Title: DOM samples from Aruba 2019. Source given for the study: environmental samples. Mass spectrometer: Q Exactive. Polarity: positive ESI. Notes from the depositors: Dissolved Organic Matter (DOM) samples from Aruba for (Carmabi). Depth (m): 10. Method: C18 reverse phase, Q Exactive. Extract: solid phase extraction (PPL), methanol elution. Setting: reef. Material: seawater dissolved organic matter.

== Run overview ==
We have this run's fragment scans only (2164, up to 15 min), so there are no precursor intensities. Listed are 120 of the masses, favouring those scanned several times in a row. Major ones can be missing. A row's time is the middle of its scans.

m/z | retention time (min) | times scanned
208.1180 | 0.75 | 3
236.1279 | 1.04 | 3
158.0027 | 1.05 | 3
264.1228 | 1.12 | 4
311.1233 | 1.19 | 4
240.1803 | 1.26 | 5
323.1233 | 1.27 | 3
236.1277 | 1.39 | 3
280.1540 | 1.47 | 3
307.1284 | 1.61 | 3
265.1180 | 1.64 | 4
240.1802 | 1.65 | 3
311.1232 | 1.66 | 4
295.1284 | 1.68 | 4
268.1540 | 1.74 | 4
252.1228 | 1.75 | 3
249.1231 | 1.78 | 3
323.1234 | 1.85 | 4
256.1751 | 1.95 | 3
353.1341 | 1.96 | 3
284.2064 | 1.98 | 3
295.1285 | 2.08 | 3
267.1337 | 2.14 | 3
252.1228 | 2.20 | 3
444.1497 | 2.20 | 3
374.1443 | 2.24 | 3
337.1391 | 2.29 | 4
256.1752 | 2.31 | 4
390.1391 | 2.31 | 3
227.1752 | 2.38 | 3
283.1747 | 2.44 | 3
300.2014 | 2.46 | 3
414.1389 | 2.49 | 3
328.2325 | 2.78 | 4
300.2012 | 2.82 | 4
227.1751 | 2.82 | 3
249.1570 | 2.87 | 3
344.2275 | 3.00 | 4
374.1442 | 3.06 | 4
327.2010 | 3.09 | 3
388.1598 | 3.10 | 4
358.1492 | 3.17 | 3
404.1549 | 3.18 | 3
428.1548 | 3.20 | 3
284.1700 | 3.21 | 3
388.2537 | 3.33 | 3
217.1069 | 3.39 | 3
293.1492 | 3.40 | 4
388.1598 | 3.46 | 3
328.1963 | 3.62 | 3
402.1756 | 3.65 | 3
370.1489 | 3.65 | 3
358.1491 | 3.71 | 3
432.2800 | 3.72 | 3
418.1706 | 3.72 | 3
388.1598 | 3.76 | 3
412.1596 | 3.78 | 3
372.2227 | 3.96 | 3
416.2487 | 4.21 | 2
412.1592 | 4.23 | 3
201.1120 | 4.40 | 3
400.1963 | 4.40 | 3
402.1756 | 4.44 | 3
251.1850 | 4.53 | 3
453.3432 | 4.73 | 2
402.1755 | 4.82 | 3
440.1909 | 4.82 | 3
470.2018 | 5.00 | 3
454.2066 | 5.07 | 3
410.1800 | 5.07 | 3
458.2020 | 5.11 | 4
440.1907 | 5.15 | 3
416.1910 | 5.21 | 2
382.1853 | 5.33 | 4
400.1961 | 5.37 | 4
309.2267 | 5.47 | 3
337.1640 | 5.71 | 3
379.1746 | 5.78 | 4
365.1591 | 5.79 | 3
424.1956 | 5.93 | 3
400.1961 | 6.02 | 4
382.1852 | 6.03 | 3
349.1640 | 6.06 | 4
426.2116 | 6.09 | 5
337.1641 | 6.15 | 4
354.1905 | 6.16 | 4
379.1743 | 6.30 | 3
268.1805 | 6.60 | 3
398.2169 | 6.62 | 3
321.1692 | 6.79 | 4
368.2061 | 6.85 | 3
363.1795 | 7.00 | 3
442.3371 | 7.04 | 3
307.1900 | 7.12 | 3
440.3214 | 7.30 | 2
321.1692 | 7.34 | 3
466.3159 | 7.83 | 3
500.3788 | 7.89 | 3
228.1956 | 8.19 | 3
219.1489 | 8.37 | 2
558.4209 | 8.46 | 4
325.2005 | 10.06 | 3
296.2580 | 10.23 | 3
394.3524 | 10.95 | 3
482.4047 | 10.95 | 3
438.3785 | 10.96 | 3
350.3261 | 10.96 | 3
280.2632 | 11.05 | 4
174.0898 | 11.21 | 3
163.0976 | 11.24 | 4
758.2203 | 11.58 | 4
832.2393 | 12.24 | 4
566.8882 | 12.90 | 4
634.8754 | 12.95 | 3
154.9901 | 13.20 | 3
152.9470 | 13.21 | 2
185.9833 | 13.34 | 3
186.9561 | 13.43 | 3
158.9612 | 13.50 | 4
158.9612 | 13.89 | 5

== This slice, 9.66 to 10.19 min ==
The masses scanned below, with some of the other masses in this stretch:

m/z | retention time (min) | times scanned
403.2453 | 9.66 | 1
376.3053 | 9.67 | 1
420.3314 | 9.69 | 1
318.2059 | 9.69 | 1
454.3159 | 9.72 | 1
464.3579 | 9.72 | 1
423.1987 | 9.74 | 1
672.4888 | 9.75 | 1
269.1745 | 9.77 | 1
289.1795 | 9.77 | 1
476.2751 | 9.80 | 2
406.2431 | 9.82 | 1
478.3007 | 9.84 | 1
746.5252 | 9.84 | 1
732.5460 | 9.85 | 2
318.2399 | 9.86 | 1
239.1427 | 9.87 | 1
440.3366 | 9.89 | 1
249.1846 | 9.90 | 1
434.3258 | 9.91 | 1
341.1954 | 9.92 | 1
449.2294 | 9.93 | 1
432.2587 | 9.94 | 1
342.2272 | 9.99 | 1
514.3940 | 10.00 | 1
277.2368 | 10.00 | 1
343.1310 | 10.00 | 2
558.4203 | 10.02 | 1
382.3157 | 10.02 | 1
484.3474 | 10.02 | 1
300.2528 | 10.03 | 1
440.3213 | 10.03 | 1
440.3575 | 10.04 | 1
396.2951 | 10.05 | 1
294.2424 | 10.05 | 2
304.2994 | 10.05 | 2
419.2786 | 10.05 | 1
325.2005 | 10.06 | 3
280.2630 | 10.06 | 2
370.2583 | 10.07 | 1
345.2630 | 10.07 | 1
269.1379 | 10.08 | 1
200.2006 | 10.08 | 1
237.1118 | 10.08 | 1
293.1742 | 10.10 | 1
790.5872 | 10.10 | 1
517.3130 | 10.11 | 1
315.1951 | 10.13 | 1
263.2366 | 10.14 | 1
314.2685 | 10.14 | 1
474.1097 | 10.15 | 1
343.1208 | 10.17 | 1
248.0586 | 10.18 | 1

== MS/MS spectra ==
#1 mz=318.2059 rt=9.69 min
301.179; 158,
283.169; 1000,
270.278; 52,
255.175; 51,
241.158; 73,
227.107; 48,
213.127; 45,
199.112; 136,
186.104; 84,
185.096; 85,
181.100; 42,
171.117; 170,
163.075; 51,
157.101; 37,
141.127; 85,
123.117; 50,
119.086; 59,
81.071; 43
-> The ion is C19H28NO3+. Estimated probability 1.00.
Peak assignments: m/z 81.071 C6H9+; m/z 119.086 C9H11+; m/z 123.117 C9H15+; m/z 141.127 C9H17O+; m/z 163.075 C10H11O2+; m/z 171.117 C13H15+; m/z 185.096 C13H13O+; m/z 199.112 C14H15O+; m/z 213.127 C15H17O+; m/z 255.175 C18H23O+ loss of CH5NO2; m/z 283.169 C19H23O2+ loss of H2O + NH3

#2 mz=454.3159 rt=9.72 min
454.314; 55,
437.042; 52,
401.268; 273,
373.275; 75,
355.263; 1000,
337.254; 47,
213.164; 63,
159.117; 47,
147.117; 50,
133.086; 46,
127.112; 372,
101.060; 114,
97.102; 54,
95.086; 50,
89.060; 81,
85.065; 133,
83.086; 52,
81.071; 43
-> C25H44NO6+; most likely C25H40O6 as [M+NH4]+. No structure assigned. Estimated probability 0.98. Class: Steroids and steroid derivatives.
Peak assignments: m/z 81.071 C6H9+; m/z 83.086 C6H11+; m/z 85.065 C5H9O+; m/z 95.086 C7H11+; m/z 97.102 C7H13+; m/z 101.060 C5H9O2+; m/z 127.112 C8H15O+; m/z 147.117 C11H15+; m/z 159.117 C12H15+; m/z 213.164 C16H21+; m/z 337.254 C24H33O+; m/z 355.263 C24H35O2+; m/z 373.275 C24H37O3+; m/z 401.268 C25H37O4+ loss of 2 H2O + NH3; m/z 454.314 precursor

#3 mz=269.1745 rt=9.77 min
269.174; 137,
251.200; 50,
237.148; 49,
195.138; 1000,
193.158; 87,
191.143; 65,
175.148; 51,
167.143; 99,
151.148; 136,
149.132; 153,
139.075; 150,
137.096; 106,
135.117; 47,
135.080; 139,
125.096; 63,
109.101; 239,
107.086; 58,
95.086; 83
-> C15H25O4+; most likely C15H24O4 as [M+H]+. No structure assigned. Estimated probability 0.91.
Peak assignments: m/z 95.086 C7H11+; m/z 107.086 C8H11+; m/z 109.101 C8H13+; m/z 125.096 C8H13O+; m/z 135.080 C9H11O+; m/z 135.117 C10H15+; m/z 137.096 C9H13O+; m/z 139.075 C8H11O2+; m/z 149.132 C11H17+; m/z 151.148 C11H19+; m/z 167.143 C11H19O+; m/z 175.148 C13H19+ loss of C2H6O4; m/z 191.143 C13H19O+ loss of C2H6O3; m/z 193.158 C13H21O+ loss of C2H4O3; m/z 195.138 C12H19O2+ loss of C3H6O2; m/z 237.148 C14H21O3+ loss of CH4O; m/z 269.174 precursor

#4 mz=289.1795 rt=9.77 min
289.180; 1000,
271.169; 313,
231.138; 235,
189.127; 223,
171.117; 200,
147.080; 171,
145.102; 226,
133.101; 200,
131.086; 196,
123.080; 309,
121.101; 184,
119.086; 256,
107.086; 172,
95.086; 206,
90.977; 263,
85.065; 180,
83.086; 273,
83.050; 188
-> The ion is C18H25O3+. Estimated probability 0.99.
Peak assignments: m/z 83.050 C5H7O+; m/z 83.086 C6H11+; m/z 85.065 C5H9O+; m/z 95.086 C7H11+; m/z 107.086 C8H11+; m/z 119.086 C9H11+; m/z 121.101 C9H13+; m/z 123.080 C8H11O+; m/z 131.086 C10H11+; m/z 133.101 C10H13+; m/z 145.102 C11H13+; m/z 147.080 C10H11O+; m/z 171.117 C13H15+; m/z 189.127 C13H17O+; m/z 231.138 C15H19O2+ loss of C3H6O; m/z 271.169 C18H23O2+ loss of H2O; m/z 289.180 precursor

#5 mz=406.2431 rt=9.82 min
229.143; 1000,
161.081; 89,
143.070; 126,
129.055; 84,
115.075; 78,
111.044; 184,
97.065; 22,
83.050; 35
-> C19H36NO8+; most likely C19H32O8 as [M+NH4]+. No structure assigned. Estimated probability 0.99.
Peak assignments: m/z 111.044 C6H7O2+; m/z 115.075 C6H11O2+; m/z 129.055 C6H9O3+; m/z 143.070 C7H11O3+; m/z 161.081 C7H13O4+; m/z 229.143 C12H21O4+
Candidates for C19H32O8 [M+NH4]+, with the chance of each: COC(=O)CCCCC(=O)OCC(C)(C)COC(=O)CCCCC(=O)OC (in silico): 0.12; not listed: 0.88

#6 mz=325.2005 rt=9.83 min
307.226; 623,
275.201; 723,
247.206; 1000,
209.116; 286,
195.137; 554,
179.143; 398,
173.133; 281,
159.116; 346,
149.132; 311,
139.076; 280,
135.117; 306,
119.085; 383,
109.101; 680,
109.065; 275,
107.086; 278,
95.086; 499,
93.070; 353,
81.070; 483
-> The ion is C18H29O5+. Estimated probability 0.96.
Peak assignments: m/z 81.070 C6H9+; m/z 93.070 C7H9+; m/z 95.086 C7H11+; m/z 107.086 C8H11+; m/z 109.065 C7H9O+; m/z 109.101 C8H13+; m/z 119.085 C9H11+; m/z 135.117 C10H15+; m/z 139.076 C8H11O2+; m/z 149.132 C11H17+; m/z 159.116 C12H15+; m/z 173.133 C13H17+; m/z 179.143 C12H19O+; m/z 195.137 C12H19O2+; m/z 247.206 C17H27O+ loss of CH2O4

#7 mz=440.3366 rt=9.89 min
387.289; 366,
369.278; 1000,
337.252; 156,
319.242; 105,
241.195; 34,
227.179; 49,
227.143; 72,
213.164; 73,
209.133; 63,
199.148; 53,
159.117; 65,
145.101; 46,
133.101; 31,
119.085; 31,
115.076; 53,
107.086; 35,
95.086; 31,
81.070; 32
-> Formula C25H42O5, ion [M+NH4]+. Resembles Cholic Acid, Methyl Ester (COC(=O)CCC(C)C1CCC2C3C(O)CC4CC(O)CCC4(C)C3CC(O)C12C) but not peak for peak; possibly an isomer. Belongs to Steroids and steroid derivatives.
Peak assignments: m/z 115.076 C6H11O2+; m/z 159.117 C12H15+; m/z 199.148 C15H19+; m/z 209.133 C16H17+; m/z 213.164 C16H21+; m/z 241.195 C18H25+; m/z 337.252 C24H33O+; m/z 369.278 C25H37O2+; m/z 387.289 C25H39O3+ loss of 2 H2O + NH3

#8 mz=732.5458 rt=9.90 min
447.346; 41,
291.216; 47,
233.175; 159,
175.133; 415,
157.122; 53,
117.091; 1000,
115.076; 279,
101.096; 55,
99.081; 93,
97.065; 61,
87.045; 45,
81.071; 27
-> Likely PPG (12), CC(O)COC(C)COC(C)COC(C)COC(C)COC(C)COC(C)COC(C)COC(C)COC(C)COC(C)COC(C)CO (C36H74O13, [M+NH4]+). Estimated probability 0.89. Class: Organooxygen compounds.
Peak assignments: m/z 87.045 C4H7O2+; m/z 97.065 C6H9O+; m/z 99.081 C6H11O+; m/z 101.096 C6H13O+; m/z 115.076 C6H11O2+; m/z 117.091 C6H13O2+; m/z 157.122 C9H17O2+; m/z 175.133 C9H19O3+; m/z 233.175 C12H25O4+
Candidates for C36H74O13 [M+NH4]+, with the chance of each: PPG (12), CC(O)COC(C)COC(C)COC(C)COC(C)COC(C)COC(C)COC(C)COC(C)COC(C)COC(C)COC(C)CO: 0.89; not listed: 0.11

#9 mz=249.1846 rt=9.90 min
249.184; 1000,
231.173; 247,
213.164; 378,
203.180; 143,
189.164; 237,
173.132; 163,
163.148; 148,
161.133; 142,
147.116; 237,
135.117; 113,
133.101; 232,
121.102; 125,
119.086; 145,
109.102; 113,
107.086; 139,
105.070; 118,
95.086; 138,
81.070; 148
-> The ion is C16H25O2+. Estimated probability 1.00.
Peak assignments: m/z 81.070 C6H9+; m/z 95.086 C7H11+; m/z 105.070 C8H9+; m/z 107.086 C8H11+; m/z 109.102 C8H13+; m/z 119.086 C9H11+; m/z 121.102 C9H13+; m/z 133.101 C10H13+; m/z 135.117 C10H15+; m/z 147.116 C11H15+; m/z 161.133 C12H17+ loss of C4H8O2; m/z 163.148 C12H19+ loss of C4H6O2; m/z 173.132 C13H17+ loss of C3H8O2; m/z 189.164 C14H21+ loss of C2H4O2; m/z 203.180 C15H23+ loss of CH2O2; m/z 213.164 C16H21+ loss of 2 H2O; m/z 249.184 precursor

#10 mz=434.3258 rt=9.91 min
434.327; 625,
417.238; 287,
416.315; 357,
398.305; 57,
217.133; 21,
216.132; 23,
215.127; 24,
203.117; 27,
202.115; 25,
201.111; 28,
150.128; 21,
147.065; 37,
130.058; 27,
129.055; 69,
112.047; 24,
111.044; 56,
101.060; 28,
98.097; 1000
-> The ion is C26H44NO4+. Estimated probability 1.00. Class: Steroids and steroid derivatives.
Peak assignments: m/z 98.097 C6H12N+; m/z 111.044 C6H7O2+; m/z 129.055 C6H9O3+; m/z 398.305 C26H40NO2+ loss of 2 H2O; m/z 416.315 C26H42NO3+ loss of H2O; m/z 434.327 precursor

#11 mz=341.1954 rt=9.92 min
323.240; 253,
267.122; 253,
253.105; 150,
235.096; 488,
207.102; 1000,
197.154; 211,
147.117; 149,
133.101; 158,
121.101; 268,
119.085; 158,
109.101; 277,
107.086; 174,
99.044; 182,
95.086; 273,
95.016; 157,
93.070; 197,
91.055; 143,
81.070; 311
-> The ion is C18H29O6+. Estimated probability 0.94.
Peak assignments: m/z 81.070 C6H9+; m/z 91.055 C7H7+; m/z 93.070 C7H9+; m/z 95.086 C7H11+; m/z 99.044 C5H7O2+; m/z 107.086 C8H11+; m/z 109.101 C8H13+; m/z 119.085 C9H11+; m/z 121.101 C9H13+; m/z 133.101 C10H13+; m/z 147.117 C11H15+; m/z 197.154 C12H21O2+; m/z 207.102 C12H15O3+; m/z 267.122 C14H19O5+ loss of C4H10O

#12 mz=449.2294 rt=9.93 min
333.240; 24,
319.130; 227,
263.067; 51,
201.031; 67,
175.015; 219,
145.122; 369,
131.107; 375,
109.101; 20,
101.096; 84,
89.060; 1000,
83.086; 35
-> C21H38O8P+; most likely C21H37O8P as [M+H]+. No structure assigned. Estimated probability 0.87.
Peak assignments: m/z 89.060 C4H9O2+; m/z 101.096 C6H13O+; m/z 131.107 C7H15O2+; m/z 145.122 C8H17O2+; m/z 175.015 C6H8O4P+; m/z 201.031 C8H10O4P+; m/z 319.130 C14H24O6P+
Candidates for C21H37O8P [M+H]+, with the chance of each: CCCCOCCOCCOP(=O)(OCCOCCOCCC)Oc1ccccc1 (in silico): 0.21; not listed: 0.79

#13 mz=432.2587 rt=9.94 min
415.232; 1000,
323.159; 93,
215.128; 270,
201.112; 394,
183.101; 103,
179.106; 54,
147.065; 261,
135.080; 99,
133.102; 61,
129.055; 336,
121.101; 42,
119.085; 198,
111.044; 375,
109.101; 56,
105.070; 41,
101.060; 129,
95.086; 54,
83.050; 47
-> C21H38NO8+; most likely C21H34O8 as [M+NH4]+. No structure assigned. Estimated probability 0.96.
Peak assignments: m/z 83.050 C5H7O+; m/z 95.086 C7H11+; m/z 101.060 C5H9O2+; m/z 105.070 C8H9+; m/z 109.101 C8H13+; m/z 111.044 C6H7O2+; m/z 119.085 C9H11+; m/z 121.101 C9H13+; m/z 129.055 C6H9O3+; m/z 133.102 C10H13+; m/z 135.080 C9H11O+; m/z 147.065 C6H11O4+; m/z 179.106 C11H15O2+; m/z 183.101 C10H15O3+; m/z 201.112 C10H17O4+; m/z 215.128 C11H19O4+; m/z 415.232 C21H35O8+ loss of NH3

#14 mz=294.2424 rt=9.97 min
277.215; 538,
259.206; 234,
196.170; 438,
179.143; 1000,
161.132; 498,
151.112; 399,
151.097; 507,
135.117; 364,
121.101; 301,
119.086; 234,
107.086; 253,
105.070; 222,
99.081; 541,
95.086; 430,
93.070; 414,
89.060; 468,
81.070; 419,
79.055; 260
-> The ion is C18H32NO2+. Estimated probability 0.91.
Peak assignments: m/z 79.055 C6H7+; m/z 81.070 C6H9+; m/z 93.070 C7H9+; m/z 95.086 C7H11+; m/z 99.081 C6H11O+; m/z 105.070 C8H9+; m/z 107.086 C8H11+; m/z 119.086 C9H11+; m/z 121.101 C9H13+; m/z 135.117 C10H15+; m/z 151.112 C10H15O+; m/z 161.132 C12H17+; m/z 179.143 C12H19O+; m/z 196.170 C12H22NO+ loss of C6H10O; m/z 259.206 C18H27O+ loss of H2O + NH3

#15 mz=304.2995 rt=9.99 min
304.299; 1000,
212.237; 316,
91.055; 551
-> [M]+ of C21H38N: Benzododecinium, CCCCCCCCCCCC[N+](C)(C)Cc1ccccc1, or an isomer much like it. Estimated probability 0.97.
Peak assignments: m/z 91.055 C7H7+; m/z 212.237 C14H30N+ loss of C7H8; m/z 304.299 precursor

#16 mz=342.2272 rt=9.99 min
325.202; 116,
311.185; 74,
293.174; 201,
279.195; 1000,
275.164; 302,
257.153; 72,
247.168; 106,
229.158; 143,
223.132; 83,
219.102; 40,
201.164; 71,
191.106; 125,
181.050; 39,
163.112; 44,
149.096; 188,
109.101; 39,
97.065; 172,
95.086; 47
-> C18H32NO5+; most likely C18H28O5 as [M+NH4]+. No structure assigned. Estimated probability 0.97.
Peak assignments: m/z 95.086 C7H11+; m/z 97.065 C6H9O+; m/z 149.096 C10H13O+; m/z 163.112 C11H15O+; m/z 201.164 C15H21+; m/z 223.132 C13H19O3+; m/z 229.158 C16H21O+; m/z 257.153 C17H21O2+; m/z 275.164 C17H23O3+; m/z 279.195 C17H27O3+ loss of CH5NO2; m/z 293.174 C17H25O4+; m/z 311.185 C17H27O5+ loss of CH5N; m/z 325.202 C18H29O5+ loss of NH3

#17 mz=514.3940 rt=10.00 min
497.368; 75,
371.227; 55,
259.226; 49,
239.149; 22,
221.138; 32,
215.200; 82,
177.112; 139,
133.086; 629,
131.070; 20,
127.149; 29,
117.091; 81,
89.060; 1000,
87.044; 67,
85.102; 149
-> Tentatively CCCCCCCCCOCCOCCOCCOCCOCCOCCOCCOCCO (C25H52O9, [M+NH4]+). Estimated probability 0.65. Class: Organooxygen compounds.
Peak assignments: m/z 85.102 C6H13+; m/z 87.044 C4H7O2+; m/z 89.060 C4H9O2+; m/z 117.091 C6H13O2+; m/z 133.086 C6H13O3+; m/z 177.112 C8H17O4+; m/z 215.200 C13H27O2+; m/z 371.227 C16H35O9+; m/z 497.368 C25H53O9+ loss of NH3
Candidates for C25H52O9 [M+NH4]+, with the chance of each: CCCCCCCCCOCCOCCOCCOCCOCCOCCOCCOCCO: 0.65; not listed: 0.35

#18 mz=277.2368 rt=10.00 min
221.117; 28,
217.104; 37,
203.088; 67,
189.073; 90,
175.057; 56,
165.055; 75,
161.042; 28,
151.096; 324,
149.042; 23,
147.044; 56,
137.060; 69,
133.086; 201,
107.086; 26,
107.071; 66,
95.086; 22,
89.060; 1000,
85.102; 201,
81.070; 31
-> Likely 2-[2-(2-nonoxyethoxy)ethoxy]ethanol, CCCCCCCCCOCCOCCOCCO (C15H32O4, [M+H]+). Estimated probability 0.71. Class: Organooxygen compounds.
Peak assignments: m/z 85.102 C6H13+ (*CCCCCC); m/z 107.071 C4H11O3+ (*OCCOCCO); m/z 151.096 C6H15O4+ (*OCCOCCOCCO)
Candidates for C15H32O4 [M+H]+, with the chance of each: 2-[2-(2-nonoxyethoxy)ethoxy]ethanol, CCCCCCCCCOCCOCCOCCO: 0.71; 2-[2-[2-(2-methyloctoxy)ethoxy]ethoxy]ethanol, CCCCCCC(C)COCCOCCOCCO: 0.03; not listed: 0.26

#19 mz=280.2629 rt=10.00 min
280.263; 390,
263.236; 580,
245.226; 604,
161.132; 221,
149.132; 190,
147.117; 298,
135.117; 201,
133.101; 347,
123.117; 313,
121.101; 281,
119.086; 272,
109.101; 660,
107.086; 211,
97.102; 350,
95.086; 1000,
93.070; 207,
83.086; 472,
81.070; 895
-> The ion is C18H34NO+. Estimated probability 0.99. Class: Fatty Acyls.
Peak assignments: m/z 81.070 C6H9+; m/z 83.086 C6H11+; m/z 93.070 C7H9+; m/z 95.086 C7H11+; m/z 97.102 C7H13+; m/z 107.086 C8H11+; m/z 109.101 C8H13+; m/z 119.086 C9H11+; m/z 121.101 C9H13+; m/z 123.117 C9H15+; m/z 133.101 C10H13+; m/z 135.117 C10H15+; m/z 147.117 C11H15+; m/z 149.132 C11H17+; m/z 245.226 C18H29+ loss of H2O + NH3; m/z 263.236 C18H31O+ loss of NH3; m/z 280.263 precursor

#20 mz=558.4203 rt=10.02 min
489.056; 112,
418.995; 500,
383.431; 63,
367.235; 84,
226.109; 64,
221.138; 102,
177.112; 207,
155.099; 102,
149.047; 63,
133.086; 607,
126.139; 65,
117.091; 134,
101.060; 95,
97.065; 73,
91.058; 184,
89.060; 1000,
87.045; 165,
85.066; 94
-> Tentative composition C27H60NO10+. Estimated probability 0.67.
Peak assignments: m/z 85.066 C5H9O+; m/z 87.045 C4H7O2+; m/z 89.060 C4H9O2+; m/z 97.065 C6H9O+; m/z 101.060 C5H9O2+; m/z 117.091 C6H13O2+; m/z 133.086 C6H13O3+; m/z 177.112 C8H17O4+; m/z 221.138 C10H21O5+
Candidates for C27H56O10 [M+NH4]+, with the chance of each: CCCCCCCCCOCCOCCOCCOCCOCCOCCOCCOCCOCCO: 0.31; not listed: 0.69

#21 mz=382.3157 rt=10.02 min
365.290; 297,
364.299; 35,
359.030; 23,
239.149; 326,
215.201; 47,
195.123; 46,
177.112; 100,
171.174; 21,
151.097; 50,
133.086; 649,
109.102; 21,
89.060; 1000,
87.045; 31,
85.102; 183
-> C19H44NO6+; most likely C19H40O6 as [M+NH4]+. No structure assigned. Estimated probability 1.00. Class: Organooxygen compounds.
Peak assignments: m/z 85.102 C6H13+; m/z 89.060 C4H9O2+; m/z 133.086 C6H13O3+; m/z 151.097 C6H15O4+; m/z 177.112 C8H17O4+; m/z 195.123 C8H19O5+; m/z 239.149 C10H23O6+; m/z 365.290 C19H41O6+ loss of NH3

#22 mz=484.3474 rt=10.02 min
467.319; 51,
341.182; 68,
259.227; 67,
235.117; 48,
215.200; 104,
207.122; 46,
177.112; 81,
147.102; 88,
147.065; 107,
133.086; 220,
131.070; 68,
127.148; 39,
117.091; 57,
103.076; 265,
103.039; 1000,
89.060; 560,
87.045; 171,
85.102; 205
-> C23H50NO9+; most likely C23H46O9 as [M+NH4]+. No structure assigned. Estimated probability 0.97.
Peak assignments: m/z 85.102 C6H13+; m/z 87.045 C4H7O2+; m/z 89.060 C4H9O2+; m/z 103.039 C4H7O3+; m/z 103.076 C5H11O2+; m/z 117.091 C6H13O2+; m/z 131.070 C6H11O3+; m/z 133.086 C6H13O3+; m/z 147.065 C6H11O4+; m/z 147.102 C7H15O3+; m/z 177.112 C8H17O4+; m/z 215.200 C13H27O2+; m/z 259.227 C15H31O3+; m/z 341.182 C14H29O9+
Candidates for C23H46O9 [M+NH4]+, with the chance of each: CCCCCCCCCOCCOCCOCCOCCOCCOCCOCC(=O)O (in silico): 0.18; not listed: 0.82

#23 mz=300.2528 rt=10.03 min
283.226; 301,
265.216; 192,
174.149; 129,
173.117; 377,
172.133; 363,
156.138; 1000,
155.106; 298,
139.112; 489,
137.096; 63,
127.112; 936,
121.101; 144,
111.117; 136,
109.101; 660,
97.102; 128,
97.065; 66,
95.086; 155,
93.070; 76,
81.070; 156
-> The ion is C17H34NO3+. Estimated probability 0.99.
Peak assignments: m/z 81.070 C6H9+; m/z 93.070 C7H9+; m/z 95.086 C7H11+; m/z 97.065 C6H9O+; m/z 97.102 C7H13+; m/z 109.101 C8H13+; m/z 111.117 C8H15+; m/z 121.101 C9H13+; m/z 127.112 C8H15O+; m/z 137.096 C9H13O+; m/z 139.112 C9H15O+; m/z 155.106 C9H15O2+; m/z 156.138 C9H18NO+; m/z 172.133 C9H18NO2+; m/z 173.117 C9H17O3+; m/z 174.149 C9H20NO2+; m/z 265.216 C17H29O2+ loss of H2O + NH3

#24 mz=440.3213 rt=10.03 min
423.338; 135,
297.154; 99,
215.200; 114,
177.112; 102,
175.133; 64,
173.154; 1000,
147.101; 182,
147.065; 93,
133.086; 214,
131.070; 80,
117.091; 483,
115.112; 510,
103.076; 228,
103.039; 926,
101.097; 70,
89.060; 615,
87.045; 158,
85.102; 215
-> C21H46NO8+; most likely C21H42O8 as [M+NH4]+. No structure assigned. Estimated probability 0.95. Class: Carboxylic acids and derivatives.
Peak assignments: m/z 85.102 C6H13+; m/z 87.045 C4H7O2+; m/z 89.060 C4H9O2+; m/z 101.097 C6H13O+; m/z 103.039 C4H7O3+; m/z 103.076 C5H11O2+; m/z 115.112 C7H15O+; m/z 117.091 C6H13O2+; m/z 131.070 C6H11O3+; m/z 133.086 C6H13O3+; m/z 147.065 C6H11O4+; m/z 147.101 C7H15O3+; m/z 173.154 C10H21O2+; m/z 175.133 C9H19O3+; m/z 177.112 C8H17O4+; m/z 215.200 C13H27O2+; m/z 297.154 C12H25O8+
Candidates for C21H42O8 [M+NH4]+, with the chance of each: CCCCCCCCCOCCOCCOCCOCCOCCOCC(=O)O: 0.43; not listed: 0.57

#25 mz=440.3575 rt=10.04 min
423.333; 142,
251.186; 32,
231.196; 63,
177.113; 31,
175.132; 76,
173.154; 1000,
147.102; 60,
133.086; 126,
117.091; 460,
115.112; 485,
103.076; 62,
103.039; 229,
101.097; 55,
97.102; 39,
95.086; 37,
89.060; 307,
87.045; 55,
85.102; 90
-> C22H50NO7+; most likely C22H46O7 as [M+NH4]+. No structure assigned. Estimated probability 0.97. Class: Organooxygen compounds.
Peak assignments: m/z 85.102 C6H13+; m/z 87.045 C4H7O2+; m/z 89.060 C4H9O2+; m/z 101.097 C6H13O+; m/z 103.039 C4H7O3+; m/z 103.076 C5H11O2+; m/z 115.112 C7H15O+; m/z 117.091 C6H13O2+; m/z 133.086 C6H13O3+; m/z 147.102 C7H15O3+; m/z 173.154 C10H21O2+; m/z 175.132 C9H19O3+; m/z 231.196 C13H27O3+; m/z 423.333 C22H47O7+ loss of NH3
Candidates for C22H46O7 [M+NH4]+, with the chance of each: CCCCOCC(C)OCC(C)OCC(C)OCC(C)OCC(C)OCC(C)O: 0.24; CCCCOC(C)COC(C)COC(C)COC(C)COC(C)COC(C)CO: 0.07; not listed: 0.69

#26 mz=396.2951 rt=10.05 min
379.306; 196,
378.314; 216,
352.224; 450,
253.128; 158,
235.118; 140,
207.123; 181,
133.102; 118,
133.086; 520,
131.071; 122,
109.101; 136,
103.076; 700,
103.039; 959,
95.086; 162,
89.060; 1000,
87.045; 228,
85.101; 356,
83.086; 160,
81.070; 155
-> C19H42NO7+; most likely C19H38O7 as [M+NH4]+. No structure assigned. Estimated probability 0.97. Class: Carboxylic acids and derivatives.
Peak assignments: m/z 81.070 C6H9+; m/z 83.086 C6H11+; m/z 85.101 C6H13+; m/z 87.045 C4H7O2+; m/z 89.060 C4H9O2+; m/z 95.086 C7H11+; m/z 103.039 C4H7O3+; m/z 103.076 C5H11O2+; m/z 109.101 C8H13+; m/z 131.071 C6H11O3+; m/z 133.086 C6H13O3+; m/z 133.102 C10H13+; m/z 207.123 C9H19O5+; m/z 253.128 C10H21O7+

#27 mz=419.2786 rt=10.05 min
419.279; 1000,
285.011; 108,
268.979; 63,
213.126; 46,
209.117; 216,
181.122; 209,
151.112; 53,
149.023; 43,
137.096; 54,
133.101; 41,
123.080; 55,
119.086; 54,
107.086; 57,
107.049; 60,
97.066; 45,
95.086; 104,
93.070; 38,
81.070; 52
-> Best structure, with high confidence: smenopyrone, CCc1oc(C(C)C(O)C(C)C2=C(C)C(=O)C(C)C(C(C)CC)O2)c(C)c(=O)c1C (C25H38O5, [M+H]+). Estimated probability 0.96.
Peak assignments: m/z 81.070 C6H9+; m/z 93.070 C7H9+; m/z 95.086 C7H11+; m/z 97.066 C6H9O+; m/z 107.049 C7H7O+; m/z 107.086 C8H11+; m/z 119.086 C9H11+; m/z 123.080 C8H11O+; m/z 133.101 C10H13+; m/z 137.096 C9H13O+; m/z 149.023 C8H5O3+; m/z 151.112 C10H15O+; m/z 181.122 C11H17O2+; m/z 209.117 C12H17O3+ (*C(O)C(C)c1oc(CC)c(C)c(=O)c1C); m/z 419.279 precursor
Candidates for C25H38O5 [M+H]+, with the chance of each: smenopyrone, CCc1oc(C(C)C(O)C(C)C2=C(C)C(=O)C(C)C(C(C)CC)O2)c(C)c(=O)c1C: 0.96; not listed: 0.04

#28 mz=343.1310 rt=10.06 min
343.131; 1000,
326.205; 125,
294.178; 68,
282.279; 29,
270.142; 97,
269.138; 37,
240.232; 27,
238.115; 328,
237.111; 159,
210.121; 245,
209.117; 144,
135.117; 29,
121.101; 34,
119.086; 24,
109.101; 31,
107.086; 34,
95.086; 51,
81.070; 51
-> Small ions: 135.117 C10H15+, 121.101 C9H13+, 119.086 C9H11+, 109.101 C8H13+, 107.086 C8H11+, 95.086 C7H11+, 81.070 C6H9+.

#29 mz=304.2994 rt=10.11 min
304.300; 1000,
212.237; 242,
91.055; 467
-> [M]+ of C21H38N: Benzododecinium, CCCCCCCCCCCC[N+](C)(C)Cc1ccccc1, or an isomer much like it. Estimated probability 0.97. Class: Benzene and substituted derivatives.
Peak assignments: m/z 91.055 C7H7+; m/z 212.237 C14H30N+ loss of C7H8; m/z 304.300 precursor

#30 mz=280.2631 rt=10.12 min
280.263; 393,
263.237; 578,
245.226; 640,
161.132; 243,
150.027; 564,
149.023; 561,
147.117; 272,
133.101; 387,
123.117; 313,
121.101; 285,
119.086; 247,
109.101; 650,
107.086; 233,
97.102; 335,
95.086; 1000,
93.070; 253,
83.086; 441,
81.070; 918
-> The ion is C18H34NO+. Estimated probability 0.99.
Peak assignments: m/z 81.070 C6H9+; m/z 83.086 C6H11+; m/z 93.070 C7H9+; m/z 95.086 C7H11+; m/z 97.102 C7H13+; m/z 107.086 C8H11+; m/z 109.101 C8H13+; m/z 119.086 C9H11+; m/z 121.101 C9H13+; m/z 123.117 C9H15+; m/z 133.101 C10H13+; m/z 147.117 C11H15+; m/z 245.226 C18H29+ loss of H2O + NH3; m/z 263.237 C18H31O+ loss of NH3; m/z 280.263 precursor

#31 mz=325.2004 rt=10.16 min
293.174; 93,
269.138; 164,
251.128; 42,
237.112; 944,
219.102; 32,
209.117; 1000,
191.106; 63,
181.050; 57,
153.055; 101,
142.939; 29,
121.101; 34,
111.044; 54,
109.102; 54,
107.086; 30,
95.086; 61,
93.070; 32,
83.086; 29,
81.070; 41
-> Elutes with scan 16, and the two masses fit one molecule, C18H28O5, as [M+NH4]+ there and [M+H]+ here. The ion is then C18H29O5+.
Peak assignments: m/z 81.070 C6H9+; m/z 95.086 C7H11+; m/z 109.102 C8H13+; m/z 111.044 C6H7O2+; m/z 153.055 C8H9O3+; m/z 181.050 C9H9O4+; m/z 191.106 C12H15O2+; m/z 209.117 C12H17O3+; m/z 237.112 C13H17O4+ loss of C5H12O; m/z 251.128 C14H19O4+ loss of C4H10O; m/z 269.138 C14H21O5+ loss of C4H8

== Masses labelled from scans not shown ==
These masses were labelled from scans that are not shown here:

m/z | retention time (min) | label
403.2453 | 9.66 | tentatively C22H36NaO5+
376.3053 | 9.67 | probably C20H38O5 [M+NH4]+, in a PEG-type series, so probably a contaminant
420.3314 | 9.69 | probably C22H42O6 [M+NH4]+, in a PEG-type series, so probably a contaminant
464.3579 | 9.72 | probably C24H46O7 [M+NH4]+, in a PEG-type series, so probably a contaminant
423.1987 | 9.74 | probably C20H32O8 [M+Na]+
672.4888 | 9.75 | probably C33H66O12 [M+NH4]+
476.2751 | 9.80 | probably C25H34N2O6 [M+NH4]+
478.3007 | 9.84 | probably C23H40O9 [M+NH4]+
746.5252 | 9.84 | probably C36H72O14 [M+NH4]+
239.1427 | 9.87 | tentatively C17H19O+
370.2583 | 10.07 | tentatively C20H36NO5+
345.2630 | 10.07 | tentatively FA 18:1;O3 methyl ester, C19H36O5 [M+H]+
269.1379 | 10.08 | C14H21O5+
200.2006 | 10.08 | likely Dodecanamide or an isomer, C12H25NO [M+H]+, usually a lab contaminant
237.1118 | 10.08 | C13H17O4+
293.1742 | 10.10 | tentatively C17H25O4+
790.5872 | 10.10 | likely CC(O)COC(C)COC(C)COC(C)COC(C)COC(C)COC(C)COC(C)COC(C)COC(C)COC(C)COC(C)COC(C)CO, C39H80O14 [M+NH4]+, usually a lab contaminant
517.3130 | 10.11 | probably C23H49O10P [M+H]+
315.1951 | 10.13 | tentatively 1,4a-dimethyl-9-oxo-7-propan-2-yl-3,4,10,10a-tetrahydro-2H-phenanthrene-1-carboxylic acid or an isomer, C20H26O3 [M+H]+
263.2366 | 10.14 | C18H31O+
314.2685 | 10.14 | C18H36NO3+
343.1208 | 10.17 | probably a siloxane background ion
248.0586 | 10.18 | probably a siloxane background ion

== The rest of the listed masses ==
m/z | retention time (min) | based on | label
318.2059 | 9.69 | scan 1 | C19H28NO3+
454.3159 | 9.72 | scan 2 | probably C25H40O6 [M+NH4]+
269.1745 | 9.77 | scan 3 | probably C15H24O4 [M+H]+
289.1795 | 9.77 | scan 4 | C18H25O3+
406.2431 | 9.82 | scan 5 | probably C19H32O8 [M+NH4]+
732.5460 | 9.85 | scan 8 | likely PPG (12), C36H74O13 [M+NH4]+, usually a lab contaminant
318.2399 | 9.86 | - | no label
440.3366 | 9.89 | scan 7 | tentatively Cholic Acid, Methyl Ester or an isomer, C25H42O5 [M+NH4]+
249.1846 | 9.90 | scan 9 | C16H25O2+
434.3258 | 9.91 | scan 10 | C26H44NO4+
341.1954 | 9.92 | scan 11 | C18H29O6+
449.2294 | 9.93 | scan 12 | probably C21H37O8P [M+H]+
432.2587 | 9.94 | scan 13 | probably C21H34O8 [M+NH4]+
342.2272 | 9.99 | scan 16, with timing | probably [M+NH4]+ of the molecule that gives 325.2005 (C18H28O5)
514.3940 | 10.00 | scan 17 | tentatively CCCCCCCCCOCCOCCOCCOCCOCCOCCOCCOCCO, C25H52O9 [M+NH4]+, usually a lab contaminant
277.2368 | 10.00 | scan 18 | likely 2-[2-(2-nonoxyethoxy)ethoxy]ethanol, C15H32O4 [M+H]+, usually a lab contaminant
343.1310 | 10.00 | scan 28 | no label
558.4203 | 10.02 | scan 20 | tentatively C27H60NO10+
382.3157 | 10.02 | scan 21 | probably C19H40O6 [M+NH4]+
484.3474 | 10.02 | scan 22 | probably C23H46O9 [M+NH4]+
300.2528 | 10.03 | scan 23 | C17H34NO3+
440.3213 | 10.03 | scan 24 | probably C21H42O8 [M+NH4]+
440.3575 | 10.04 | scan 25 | probably C22H46O7 [M+NH4]+, in a PEG-type series, so probably a contaminant
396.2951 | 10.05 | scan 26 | probably C19H38O7 [M+NH4]+
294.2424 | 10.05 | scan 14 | C18H32NO2+
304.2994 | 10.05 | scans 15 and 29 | Benzododecinium or an isomer, C21H38N [M]+, usually a lab contaminant
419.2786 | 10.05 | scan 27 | smenopyrone, C25H38O5 [M+H]+
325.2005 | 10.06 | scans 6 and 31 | probably C18H28O5 [M+H]+
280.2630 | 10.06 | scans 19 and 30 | C18H34NO+
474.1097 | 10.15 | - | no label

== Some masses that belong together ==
- At 10.06 min, 2 masses probably come from one molecule, C18H28O5: 325.2005 [M+H]+ and 342.2272 [M+NH4]+.